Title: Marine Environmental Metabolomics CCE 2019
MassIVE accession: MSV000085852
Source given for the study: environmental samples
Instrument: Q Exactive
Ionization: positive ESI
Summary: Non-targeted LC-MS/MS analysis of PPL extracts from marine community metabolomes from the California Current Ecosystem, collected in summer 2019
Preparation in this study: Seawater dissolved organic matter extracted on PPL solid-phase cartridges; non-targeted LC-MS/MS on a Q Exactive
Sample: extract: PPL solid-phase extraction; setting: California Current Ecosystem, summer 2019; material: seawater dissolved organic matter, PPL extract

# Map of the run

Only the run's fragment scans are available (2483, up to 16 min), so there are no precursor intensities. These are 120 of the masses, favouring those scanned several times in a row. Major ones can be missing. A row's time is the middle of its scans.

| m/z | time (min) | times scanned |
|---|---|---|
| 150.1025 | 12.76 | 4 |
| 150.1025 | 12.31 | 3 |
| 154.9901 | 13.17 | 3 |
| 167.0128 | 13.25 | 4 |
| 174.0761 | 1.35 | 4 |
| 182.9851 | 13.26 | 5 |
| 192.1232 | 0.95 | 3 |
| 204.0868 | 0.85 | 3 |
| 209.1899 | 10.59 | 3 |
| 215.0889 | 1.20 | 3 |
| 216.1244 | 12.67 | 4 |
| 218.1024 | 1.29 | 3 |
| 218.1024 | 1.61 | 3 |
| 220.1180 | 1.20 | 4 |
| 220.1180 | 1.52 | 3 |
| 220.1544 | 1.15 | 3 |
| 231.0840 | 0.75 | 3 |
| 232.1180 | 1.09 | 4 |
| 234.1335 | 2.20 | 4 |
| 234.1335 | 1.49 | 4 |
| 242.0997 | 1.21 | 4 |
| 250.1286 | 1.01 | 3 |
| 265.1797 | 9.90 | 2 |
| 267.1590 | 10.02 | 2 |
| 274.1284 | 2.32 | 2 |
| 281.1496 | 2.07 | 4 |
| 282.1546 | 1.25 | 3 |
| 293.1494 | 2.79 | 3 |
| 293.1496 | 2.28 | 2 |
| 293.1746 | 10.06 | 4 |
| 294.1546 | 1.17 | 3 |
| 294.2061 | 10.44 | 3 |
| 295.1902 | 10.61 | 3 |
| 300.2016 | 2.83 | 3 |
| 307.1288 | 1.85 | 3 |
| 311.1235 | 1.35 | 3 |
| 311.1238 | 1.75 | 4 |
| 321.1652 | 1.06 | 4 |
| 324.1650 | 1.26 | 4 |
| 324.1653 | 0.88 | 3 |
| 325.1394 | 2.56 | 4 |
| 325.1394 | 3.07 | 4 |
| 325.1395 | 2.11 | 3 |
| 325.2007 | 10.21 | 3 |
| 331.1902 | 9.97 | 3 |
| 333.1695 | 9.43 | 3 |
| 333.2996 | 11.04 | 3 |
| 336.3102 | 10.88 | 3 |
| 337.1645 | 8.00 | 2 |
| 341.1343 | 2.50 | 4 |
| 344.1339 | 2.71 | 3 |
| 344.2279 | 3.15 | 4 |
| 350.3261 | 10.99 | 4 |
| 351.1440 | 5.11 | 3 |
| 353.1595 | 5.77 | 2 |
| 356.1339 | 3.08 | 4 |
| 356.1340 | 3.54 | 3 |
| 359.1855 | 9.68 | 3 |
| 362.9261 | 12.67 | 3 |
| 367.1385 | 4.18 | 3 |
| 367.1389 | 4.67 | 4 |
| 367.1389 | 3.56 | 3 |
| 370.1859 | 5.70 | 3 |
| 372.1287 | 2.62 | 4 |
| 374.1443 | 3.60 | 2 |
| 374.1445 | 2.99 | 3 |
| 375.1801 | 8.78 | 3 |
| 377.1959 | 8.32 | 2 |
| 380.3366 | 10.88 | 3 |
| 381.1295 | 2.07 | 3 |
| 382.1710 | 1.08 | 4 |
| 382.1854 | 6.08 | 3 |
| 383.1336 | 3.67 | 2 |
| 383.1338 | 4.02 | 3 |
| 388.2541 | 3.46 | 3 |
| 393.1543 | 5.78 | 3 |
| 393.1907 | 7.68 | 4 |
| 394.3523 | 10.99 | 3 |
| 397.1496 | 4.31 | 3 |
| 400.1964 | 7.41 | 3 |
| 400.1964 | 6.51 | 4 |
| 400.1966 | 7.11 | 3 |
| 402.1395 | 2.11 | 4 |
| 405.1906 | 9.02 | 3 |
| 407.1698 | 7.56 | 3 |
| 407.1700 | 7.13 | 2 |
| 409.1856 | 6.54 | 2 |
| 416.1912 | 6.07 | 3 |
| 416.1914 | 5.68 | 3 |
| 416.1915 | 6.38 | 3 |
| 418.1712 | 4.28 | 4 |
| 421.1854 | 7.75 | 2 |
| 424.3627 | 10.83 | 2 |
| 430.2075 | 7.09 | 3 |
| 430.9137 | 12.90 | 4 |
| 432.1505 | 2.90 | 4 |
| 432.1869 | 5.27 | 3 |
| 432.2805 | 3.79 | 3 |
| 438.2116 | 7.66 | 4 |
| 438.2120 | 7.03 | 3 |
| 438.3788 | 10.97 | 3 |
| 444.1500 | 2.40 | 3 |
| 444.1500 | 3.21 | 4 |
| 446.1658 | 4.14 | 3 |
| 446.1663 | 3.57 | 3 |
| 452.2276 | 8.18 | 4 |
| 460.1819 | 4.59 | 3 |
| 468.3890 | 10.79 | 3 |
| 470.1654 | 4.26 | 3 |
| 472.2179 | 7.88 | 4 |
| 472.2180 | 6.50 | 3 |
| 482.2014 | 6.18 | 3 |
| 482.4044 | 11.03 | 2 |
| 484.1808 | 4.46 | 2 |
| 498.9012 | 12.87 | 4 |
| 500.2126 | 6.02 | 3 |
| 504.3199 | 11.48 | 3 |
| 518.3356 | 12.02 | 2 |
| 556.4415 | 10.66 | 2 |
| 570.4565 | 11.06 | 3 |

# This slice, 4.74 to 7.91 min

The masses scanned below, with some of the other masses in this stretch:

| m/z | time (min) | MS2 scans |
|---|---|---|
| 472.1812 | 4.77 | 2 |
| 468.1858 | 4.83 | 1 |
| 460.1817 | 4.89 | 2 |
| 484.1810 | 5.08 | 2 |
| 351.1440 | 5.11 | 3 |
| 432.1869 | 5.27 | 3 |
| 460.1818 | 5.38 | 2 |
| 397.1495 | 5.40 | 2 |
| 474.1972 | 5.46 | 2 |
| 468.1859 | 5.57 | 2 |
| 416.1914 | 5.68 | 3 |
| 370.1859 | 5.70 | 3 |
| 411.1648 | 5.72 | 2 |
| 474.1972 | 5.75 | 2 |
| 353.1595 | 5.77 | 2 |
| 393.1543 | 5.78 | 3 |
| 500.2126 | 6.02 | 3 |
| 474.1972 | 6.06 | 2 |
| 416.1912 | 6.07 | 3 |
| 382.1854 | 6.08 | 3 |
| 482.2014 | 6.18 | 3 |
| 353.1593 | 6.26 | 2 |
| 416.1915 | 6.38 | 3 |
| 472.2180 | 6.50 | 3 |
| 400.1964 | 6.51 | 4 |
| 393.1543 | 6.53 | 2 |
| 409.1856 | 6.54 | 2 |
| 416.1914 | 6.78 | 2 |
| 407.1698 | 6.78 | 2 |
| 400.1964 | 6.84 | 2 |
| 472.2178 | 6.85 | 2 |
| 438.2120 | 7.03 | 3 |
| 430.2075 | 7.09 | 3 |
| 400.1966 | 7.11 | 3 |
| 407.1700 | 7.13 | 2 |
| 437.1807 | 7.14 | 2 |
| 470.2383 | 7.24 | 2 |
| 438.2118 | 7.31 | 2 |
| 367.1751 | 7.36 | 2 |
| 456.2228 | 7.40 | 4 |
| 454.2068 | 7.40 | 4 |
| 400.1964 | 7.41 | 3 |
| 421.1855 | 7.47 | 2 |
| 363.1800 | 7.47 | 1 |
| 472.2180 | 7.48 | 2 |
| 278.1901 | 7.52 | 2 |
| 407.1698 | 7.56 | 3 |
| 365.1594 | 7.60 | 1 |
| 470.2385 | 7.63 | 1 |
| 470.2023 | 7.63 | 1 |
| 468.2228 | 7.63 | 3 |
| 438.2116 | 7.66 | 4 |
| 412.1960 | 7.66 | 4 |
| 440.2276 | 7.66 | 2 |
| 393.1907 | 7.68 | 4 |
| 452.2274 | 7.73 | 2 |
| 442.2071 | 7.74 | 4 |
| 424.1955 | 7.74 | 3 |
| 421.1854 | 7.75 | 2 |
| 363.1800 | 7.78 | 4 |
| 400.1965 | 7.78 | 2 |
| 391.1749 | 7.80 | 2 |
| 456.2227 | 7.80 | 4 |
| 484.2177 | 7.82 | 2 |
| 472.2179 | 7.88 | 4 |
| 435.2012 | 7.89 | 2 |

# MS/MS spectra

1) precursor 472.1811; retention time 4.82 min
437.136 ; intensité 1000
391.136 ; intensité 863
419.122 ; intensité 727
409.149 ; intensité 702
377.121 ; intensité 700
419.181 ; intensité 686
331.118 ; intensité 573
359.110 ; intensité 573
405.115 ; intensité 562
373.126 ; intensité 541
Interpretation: Ion C21H30NO11+, likely [M+NH4]+ of C21H26O11; structure open.

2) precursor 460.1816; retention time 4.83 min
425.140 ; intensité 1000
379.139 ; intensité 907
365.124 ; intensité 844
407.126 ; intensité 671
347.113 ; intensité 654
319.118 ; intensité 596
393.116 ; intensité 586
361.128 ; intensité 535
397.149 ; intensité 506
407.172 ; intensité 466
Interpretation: Ion C20H30NO11+, likely [M+NH4]+ of C20H26O11; structure open.
Peak formulas, by exact mass: 319.118 = C17H19O6+; 347.113 = C18H19O7+; 361.128 = C19H21O7+; 365.124 = C18H21O8+; 379.139 = C19H23O8+

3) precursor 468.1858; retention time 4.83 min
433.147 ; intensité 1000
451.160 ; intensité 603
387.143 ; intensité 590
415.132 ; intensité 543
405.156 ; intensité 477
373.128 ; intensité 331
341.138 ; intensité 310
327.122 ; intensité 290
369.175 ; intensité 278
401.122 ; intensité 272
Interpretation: Composition C22H30NO10+; not identified further.

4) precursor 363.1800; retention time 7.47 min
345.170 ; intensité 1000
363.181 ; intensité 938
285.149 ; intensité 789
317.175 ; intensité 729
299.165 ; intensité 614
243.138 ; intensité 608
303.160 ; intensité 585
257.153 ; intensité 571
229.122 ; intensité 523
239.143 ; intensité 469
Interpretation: Ion C20H27O6+, likely [M+H]+ of C20H26O6; structure open.
Peak formulas, by exact mass: 229.122 = C15H17O2+; 239.143 = C17H19O+; 243.138 = C16H19O2+; 257.153 = C17H21O2+; 285.149 = C18H21O3+ loss of C2H6O3; 299.165 = C19H23O3+ loss of CH2O2 + H2O; 303.160 = C18H23O4+ loss of C2H4O2; 317.175 = C19H25O4+ loss of CH2O2; 345.170 = C20H25O5+ loss of H2O; 363.181 = C20H27O6+ (precursor)

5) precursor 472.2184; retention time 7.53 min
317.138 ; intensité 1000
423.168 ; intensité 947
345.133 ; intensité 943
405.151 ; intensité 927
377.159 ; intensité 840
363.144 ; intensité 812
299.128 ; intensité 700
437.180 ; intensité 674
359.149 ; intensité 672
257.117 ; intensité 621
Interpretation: Ion C22H34NO10+, likely [M+NH4]+ of C22H30O10; structure open.

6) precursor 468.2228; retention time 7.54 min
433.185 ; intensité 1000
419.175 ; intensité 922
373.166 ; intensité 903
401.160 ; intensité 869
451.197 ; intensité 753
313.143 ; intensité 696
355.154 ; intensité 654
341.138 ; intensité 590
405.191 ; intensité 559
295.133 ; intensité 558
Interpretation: Ion C23H34NO9+, likely [M+NH4]+ of C23H30O9; structure open.
Peak formulas, by exact mass: 341.138 = C20H21O5+; 355.154 = C21H23O5+; 373.166 = C21H25O6+; 401.160 = C22H25O7+; 405.191 = C22H29O7+ loss of CH5NO2; 451.197 = C23H31O9+ loss of NH3

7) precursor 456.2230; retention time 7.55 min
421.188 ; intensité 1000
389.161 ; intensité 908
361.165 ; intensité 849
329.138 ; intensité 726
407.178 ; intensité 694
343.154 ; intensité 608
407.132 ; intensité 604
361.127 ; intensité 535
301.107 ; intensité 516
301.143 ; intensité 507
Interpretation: Ion C22H34NO9+, likely [M+NH4]+ of C22H30O9; structure open.

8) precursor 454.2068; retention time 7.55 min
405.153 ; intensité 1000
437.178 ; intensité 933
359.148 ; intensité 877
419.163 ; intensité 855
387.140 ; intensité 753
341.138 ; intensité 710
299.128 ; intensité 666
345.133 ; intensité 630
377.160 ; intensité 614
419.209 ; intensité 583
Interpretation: Composition C22H32NO9+; not identified further.

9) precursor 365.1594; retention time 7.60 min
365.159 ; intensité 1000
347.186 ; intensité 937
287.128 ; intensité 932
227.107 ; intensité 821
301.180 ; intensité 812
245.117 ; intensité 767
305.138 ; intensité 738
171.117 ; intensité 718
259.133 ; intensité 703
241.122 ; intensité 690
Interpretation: Ion C19H25O7+, likely [M+H]+ of C19H24O7; structure open.
Peak formulas, by exact mass: 171.117 = C13H15+; 227.107 = C15H15O2+; 259.133 = C16H19O3+; 287.128 = C17H19O4+ loss of C2H6O3; 365.159 = C19H25O7+ (precursor)

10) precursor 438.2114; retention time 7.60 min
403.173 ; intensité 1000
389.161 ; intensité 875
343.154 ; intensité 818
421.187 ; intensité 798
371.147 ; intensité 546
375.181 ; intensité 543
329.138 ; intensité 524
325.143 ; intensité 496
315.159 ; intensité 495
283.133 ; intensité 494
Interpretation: Ion C22H32NO8+, likely [M+NH4]+ of C22H28O8; structure open. Class: Prenol lipids.
Peak formulas, by exact mass: 315.159 = C19H23O4+; 325.143 = C20H21O4+; 329.138 = C19H21O5+; 343.154 = C20H23O5+; 375.181 = C21H27O6+ loss of CH5NO2; 389.161 = C21H25O7+; 421.187 = C22H29O8+ loss of NH3

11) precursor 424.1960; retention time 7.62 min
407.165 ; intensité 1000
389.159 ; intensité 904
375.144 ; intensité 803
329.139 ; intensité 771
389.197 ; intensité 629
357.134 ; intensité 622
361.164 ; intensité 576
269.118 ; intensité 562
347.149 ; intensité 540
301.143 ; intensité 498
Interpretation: Ion C21H30NO8+, likely [M+NH4]+ of C21H26O8; structure open.
Peak formulas, by exact mass: 301.143 = C18H21O4+; 329.139 = C19H21O5+; 347.149 = C19H23O6+ loss of C2H7NO2; 357.134 = C20H21O6+; 361.164 = C20H25O6+ loss of CH5NO2; 375.144 = C20H23O7+

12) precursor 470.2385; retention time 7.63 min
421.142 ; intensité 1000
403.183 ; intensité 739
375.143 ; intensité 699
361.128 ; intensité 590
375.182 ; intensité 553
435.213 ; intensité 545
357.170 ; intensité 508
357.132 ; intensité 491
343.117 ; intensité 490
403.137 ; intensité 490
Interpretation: Ion C23H36NO9+, likely [M+NH4]+ of C23H32O9; structure open. Some main peaks are unassigned, so the spectrum may be mixed.

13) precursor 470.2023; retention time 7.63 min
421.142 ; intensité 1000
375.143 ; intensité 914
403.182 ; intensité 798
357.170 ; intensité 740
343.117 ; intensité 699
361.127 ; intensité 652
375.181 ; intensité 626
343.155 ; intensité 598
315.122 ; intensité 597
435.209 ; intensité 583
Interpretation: Ion C22H32NO10+, likely [M+NH4]+ of C22H28O10; structure open.

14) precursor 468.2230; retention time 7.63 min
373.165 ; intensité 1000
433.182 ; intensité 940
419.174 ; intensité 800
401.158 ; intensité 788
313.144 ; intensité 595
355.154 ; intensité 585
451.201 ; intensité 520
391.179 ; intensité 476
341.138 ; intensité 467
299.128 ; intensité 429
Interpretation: Ion C23H34NO9+, likely [M+NH4]+ of C23H30O9; structure open.

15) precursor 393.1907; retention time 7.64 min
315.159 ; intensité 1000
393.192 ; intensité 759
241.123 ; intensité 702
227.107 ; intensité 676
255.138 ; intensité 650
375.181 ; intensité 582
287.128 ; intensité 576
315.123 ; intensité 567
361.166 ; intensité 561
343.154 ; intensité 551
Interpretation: Ion C21H29O7+, likely [M+H]+ of C21H28O7; structure open.
Peak formulas, by exact mass: 227.107 = C15H15O2+; 241.123 = C16H17O2+; 255.138 = C17H19O2+; 287.128 = C17H19O4+; 315.123 = C18H19O5+; 315.159 = C19H23O4+ loss of C2H6O3; 343.154 = C20H23O5+; 361.166 = C20H25O6+ loss of CH4O; 375.181 = C21H27O6+ loss of H2O; 393.192 = C21H29O7+ (precursor)

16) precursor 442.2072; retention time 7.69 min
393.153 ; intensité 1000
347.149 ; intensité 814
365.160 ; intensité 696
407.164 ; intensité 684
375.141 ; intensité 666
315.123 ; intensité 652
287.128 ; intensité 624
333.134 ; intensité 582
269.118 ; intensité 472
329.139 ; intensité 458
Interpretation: Ion C21H32NO9+, likely [M+NH4]+ of C21H28O9; structure open.
Peak formulas, by exact mass: 315.123 = C18H19O5+; 329.139 = C19H21O5+; 333.134 = C18H21O6+; 347.149 = C19H23O6+; 365.160 = C19H25O7+ loss of C2H7NO2

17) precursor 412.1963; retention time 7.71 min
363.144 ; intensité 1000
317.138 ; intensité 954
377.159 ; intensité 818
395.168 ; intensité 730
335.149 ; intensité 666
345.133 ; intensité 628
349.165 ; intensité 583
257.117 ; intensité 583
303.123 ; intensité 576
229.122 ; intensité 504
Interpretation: Ion C20H30NO8+, likely [M+NH4]+ of C20H26O8; structure open.
Peak formulas, by exact mass: 229.122 = C15H17O2+; 303.123 = C17H19O5+; 317.138 = C18H21O5+; 335.149 = C18H23O6+ loss of C2H7NO2; 345.133 = C19H21O6+; 349.165 = C19H25O6+ loss of CH5NO2

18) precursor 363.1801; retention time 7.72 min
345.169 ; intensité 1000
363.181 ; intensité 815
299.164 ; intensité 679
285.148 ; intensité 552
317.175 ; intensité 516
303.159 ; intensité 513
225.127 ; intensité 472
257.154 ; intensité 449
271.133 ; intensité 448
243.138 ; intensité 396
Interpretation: Ion C20H27O6+, likely [M+H]+ of C20H26O6; structure open.
Peak formulas, by exact mass: 243.138 = C16H19O2+; 257.154 = C17H21O2+; 271.133 = C17H19O3+ loss of C3H8O3; 285.148 = C18H21O3+ loss of C2H6O3; 299.164 = C19H23O3+ loss of CH2O2 + H2O; 303.159 = C18H23O4+ loss of C2H4O2; 317.175 = C19H25O4+ loss of CH2O2; 363.181 = C20H27O6+ (precursor)

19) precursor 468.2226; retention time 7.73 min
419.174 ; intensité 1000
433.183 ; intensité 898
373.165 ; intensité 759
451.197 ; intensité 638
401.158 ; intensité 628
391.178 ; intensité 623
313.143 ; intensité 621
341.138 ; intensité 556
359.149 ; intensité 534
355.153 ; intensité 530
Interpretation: Composition C23H34NO9+; not identified further. A better scan would help confirm this.

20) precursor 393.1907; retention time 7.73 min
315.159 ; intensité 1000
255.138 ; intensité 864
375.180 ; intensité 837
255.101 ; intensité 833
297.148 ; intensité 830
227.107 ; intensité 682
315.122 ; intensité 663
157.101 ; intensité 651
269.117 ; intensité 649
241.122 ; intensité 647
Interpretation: Ion C21H29O7+, likely [M+H]+ of C21H28O7; structure open.
Peak formulas, by exact mass: 157.101 = C12H13+; 227.107 = C15H15O2+; 241.122 = C16H17O2+; 255.138 = C17H19O2+; 297.148 = C19H21O3+

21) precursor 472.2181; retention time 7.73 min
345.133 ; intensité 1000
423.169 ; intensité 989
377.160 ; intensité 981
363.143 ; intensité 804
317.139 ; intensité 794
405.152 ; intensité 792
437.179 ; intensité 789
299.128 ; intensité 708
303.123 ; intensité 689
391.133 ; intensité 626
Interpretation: Ion C22H34NO10+, likely [M+NH4]+ of C22H30O10; structure open.

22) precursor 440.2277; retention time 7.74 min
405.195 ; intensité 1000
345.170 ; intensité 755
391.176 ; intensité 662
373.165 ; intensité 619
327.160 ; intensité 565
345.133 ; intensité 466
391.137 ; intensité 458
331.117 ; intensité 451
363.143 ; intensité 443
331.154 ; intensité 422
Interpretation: Ion C22H34NO8+, likely [M+NH4]+ of C22H30O8; structure open.

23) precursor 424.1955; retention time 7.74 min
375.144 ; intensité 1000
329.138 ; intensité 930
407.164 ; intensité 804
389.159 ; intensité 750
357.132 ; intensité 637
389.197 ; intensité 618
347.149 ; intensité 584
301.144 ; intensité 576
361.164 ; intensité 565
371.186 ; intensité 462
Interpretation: Ion C21H30NO8+, likely [M+NH4]+ of C21H26O8; structure open.
Peak formulas, by exact mass: 301.144 = C18H21O4+; 329.138 = C19H21O5+; 347.149 = C19H23O6+ loss of C2H7NO2; 361.164 = C20H25O6+ loss of CH5NO2

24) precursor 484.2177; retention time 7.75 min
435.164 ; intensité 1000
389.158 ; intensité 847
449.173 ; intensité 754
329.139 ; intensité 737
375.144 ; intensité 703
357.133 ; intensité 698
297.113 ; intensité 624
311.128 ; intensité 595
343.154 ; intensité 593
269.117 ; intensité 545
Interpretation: Composition C23H34NO10+; not identified further. A better scan would help confirm this.

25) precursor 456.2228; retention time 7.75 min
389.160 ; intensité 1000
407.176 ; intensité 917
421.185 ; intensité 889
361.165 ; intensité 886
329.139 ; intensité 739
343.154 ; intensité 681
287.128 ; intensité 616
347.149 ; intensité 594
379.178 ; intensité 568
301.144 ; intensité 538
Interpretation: Ion C22H34NO9+, likely [M+NH4]+ of C22H30O9; structure open.

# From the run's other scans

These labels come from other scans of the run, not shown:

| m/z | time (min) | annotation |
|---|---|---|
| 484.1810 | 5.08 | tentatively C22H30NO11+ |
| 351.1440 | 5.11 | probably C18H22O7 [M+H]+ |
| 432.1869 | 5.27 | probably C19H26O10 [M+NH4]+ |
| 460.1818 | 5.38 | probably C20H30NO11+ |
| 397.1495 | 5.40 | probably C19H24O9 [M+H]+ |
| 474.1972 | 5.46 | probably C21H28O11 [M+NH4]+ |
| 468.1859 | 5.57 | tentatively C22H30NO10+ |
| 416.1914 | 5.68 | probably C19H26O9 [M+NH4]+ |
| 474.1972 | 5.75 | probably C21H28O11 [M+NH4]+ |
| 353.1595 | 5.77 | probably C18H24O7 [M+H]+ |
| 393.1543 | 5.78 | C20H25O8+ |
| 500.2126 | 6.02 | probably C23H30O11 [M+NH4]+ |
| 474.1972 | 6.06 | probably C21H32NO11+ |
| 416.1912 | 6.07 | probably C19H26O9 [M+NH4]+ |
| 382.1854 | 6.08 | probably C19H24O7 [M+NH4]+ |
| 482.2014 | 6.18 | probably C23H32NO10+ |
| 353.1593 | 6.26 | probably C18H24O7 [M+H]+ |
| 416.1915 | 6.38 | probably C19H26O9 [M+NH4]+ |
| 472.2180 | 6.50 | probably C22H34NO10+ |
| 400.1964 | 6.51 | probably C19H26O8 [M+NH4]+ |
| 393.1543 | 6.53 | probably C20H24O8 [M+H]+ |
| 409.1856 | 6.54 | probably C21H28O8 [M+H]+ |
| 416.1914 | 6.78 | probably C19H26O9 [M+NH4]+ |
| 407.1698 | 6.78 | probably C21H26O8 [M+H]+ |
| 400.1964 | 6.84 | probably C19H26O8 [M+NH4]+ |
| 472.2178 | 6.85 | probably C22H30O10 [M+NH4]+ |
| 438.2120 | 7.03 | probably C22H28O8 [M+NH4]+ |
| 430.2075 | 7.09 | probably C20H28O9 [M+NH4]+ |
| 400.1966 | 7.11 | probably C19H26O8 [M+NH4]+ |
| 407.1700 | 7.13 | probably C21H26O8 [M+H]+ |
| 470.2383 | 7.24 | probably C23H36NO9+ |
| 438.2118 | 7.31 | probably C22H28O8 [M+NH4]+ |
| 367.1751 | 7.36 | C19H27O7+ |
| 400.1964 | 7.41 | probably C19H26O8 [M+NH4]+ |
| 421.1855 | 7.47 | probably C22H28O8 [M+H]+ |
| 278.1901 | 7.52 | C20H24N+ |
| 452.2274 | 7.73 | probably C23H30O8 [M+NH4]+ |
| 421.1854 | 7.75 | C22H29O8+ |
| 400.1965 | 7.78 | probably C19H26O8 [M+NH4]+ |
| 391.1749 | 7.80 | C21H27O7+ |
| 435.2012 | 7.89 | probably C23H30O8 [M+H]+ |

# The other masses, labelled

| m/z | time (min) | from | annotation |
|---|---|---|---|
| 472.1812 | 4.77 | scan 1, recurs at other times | probably C21H26O11 [M+NH4]+ (perhaps background, or a peak's tail) |
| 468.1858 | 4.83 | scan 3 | probably C22H30NO10+ |
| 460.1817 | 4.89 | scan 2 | probably C20H26O11 [M+NH4]+ |
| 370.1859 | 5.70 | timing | probably [M+NH4]+ of the molecule that gives 353.1595 (C18H24O7) |
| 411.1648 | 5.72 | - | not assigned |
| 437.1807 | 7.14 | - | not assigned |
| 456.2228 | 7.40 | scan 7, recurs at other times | probably C22H30O9 [M+NH4]+ (perhaps background, or a peak's tail) |
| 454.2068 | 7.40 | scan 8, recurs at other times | probably C22H32NO9+ (perhaps background, or a peak's tail) |
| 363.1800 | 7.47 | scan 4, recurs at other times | probably C20H26O6 [M+H]+ (perhaps background, or a peak's tail) |
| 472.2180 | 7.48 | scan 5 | probably C22H30O10 [M+NH4]+ |
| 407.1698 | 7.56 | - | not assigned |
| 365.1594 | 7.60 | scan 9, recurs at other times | probably C19H24O7 [M+H]+ (perhaps background, or a peak's tail) |
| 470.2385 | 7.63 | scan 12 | probably C23H32O9 [M+NH4]+ (the spectrum may be mixed) |
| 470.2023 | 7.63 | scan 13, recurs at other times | probably C22H28O10 [M+NH4]+ (perhaps background, or a peak's tail) |
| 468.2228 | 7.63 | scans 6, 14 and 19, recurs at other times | probably C23H30O9 [M+NH4]+ (perhaps background, or a peak's tail) |
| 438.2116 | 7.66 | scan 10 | probably C22H28O8 [M+NH4]+ |
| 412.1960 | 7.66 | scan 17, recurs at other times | probably C20H26O8 [M+NH4]+ (perhaps background, or a peak's tail) |
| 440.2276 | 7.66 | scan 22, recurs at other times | probably C22H30O8 [M+NH4]+ (perhaps background, or a peak's tail) |
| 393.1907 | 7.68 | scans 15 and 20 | probably C21H28O7 [M+H]+ |
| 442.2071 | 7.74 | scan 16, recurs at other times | probably C21H28O9 [M+NH4]+ (perhaps background, or a peak's tail) |
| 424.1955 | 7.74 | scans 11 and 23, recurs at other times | probably C21H26O8 [M+NH4]+ (perhaps background, or a peak's tail) |
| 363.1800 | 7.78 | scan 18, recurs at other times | probably C20H26O6 [M+H]+ (perhaps background, or a peak's tail) |
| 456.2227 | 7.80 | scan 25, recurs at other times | probably C22H30O9 [M+NH4]+ (perhaps background, or a peak's tail) |
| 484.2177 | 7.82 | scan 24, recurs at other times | probably C23H34NO10+ (perhaps background, or a peak's tail) |
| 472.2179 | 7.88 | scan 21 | probably C22H30O10 [M+NH4]+ |

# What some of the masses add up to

- At 5.77 min, 2 masses probably come from one molecule, C18H24O7: 353.1595 [M+H]+ and 370.1859 [M+NH4]+.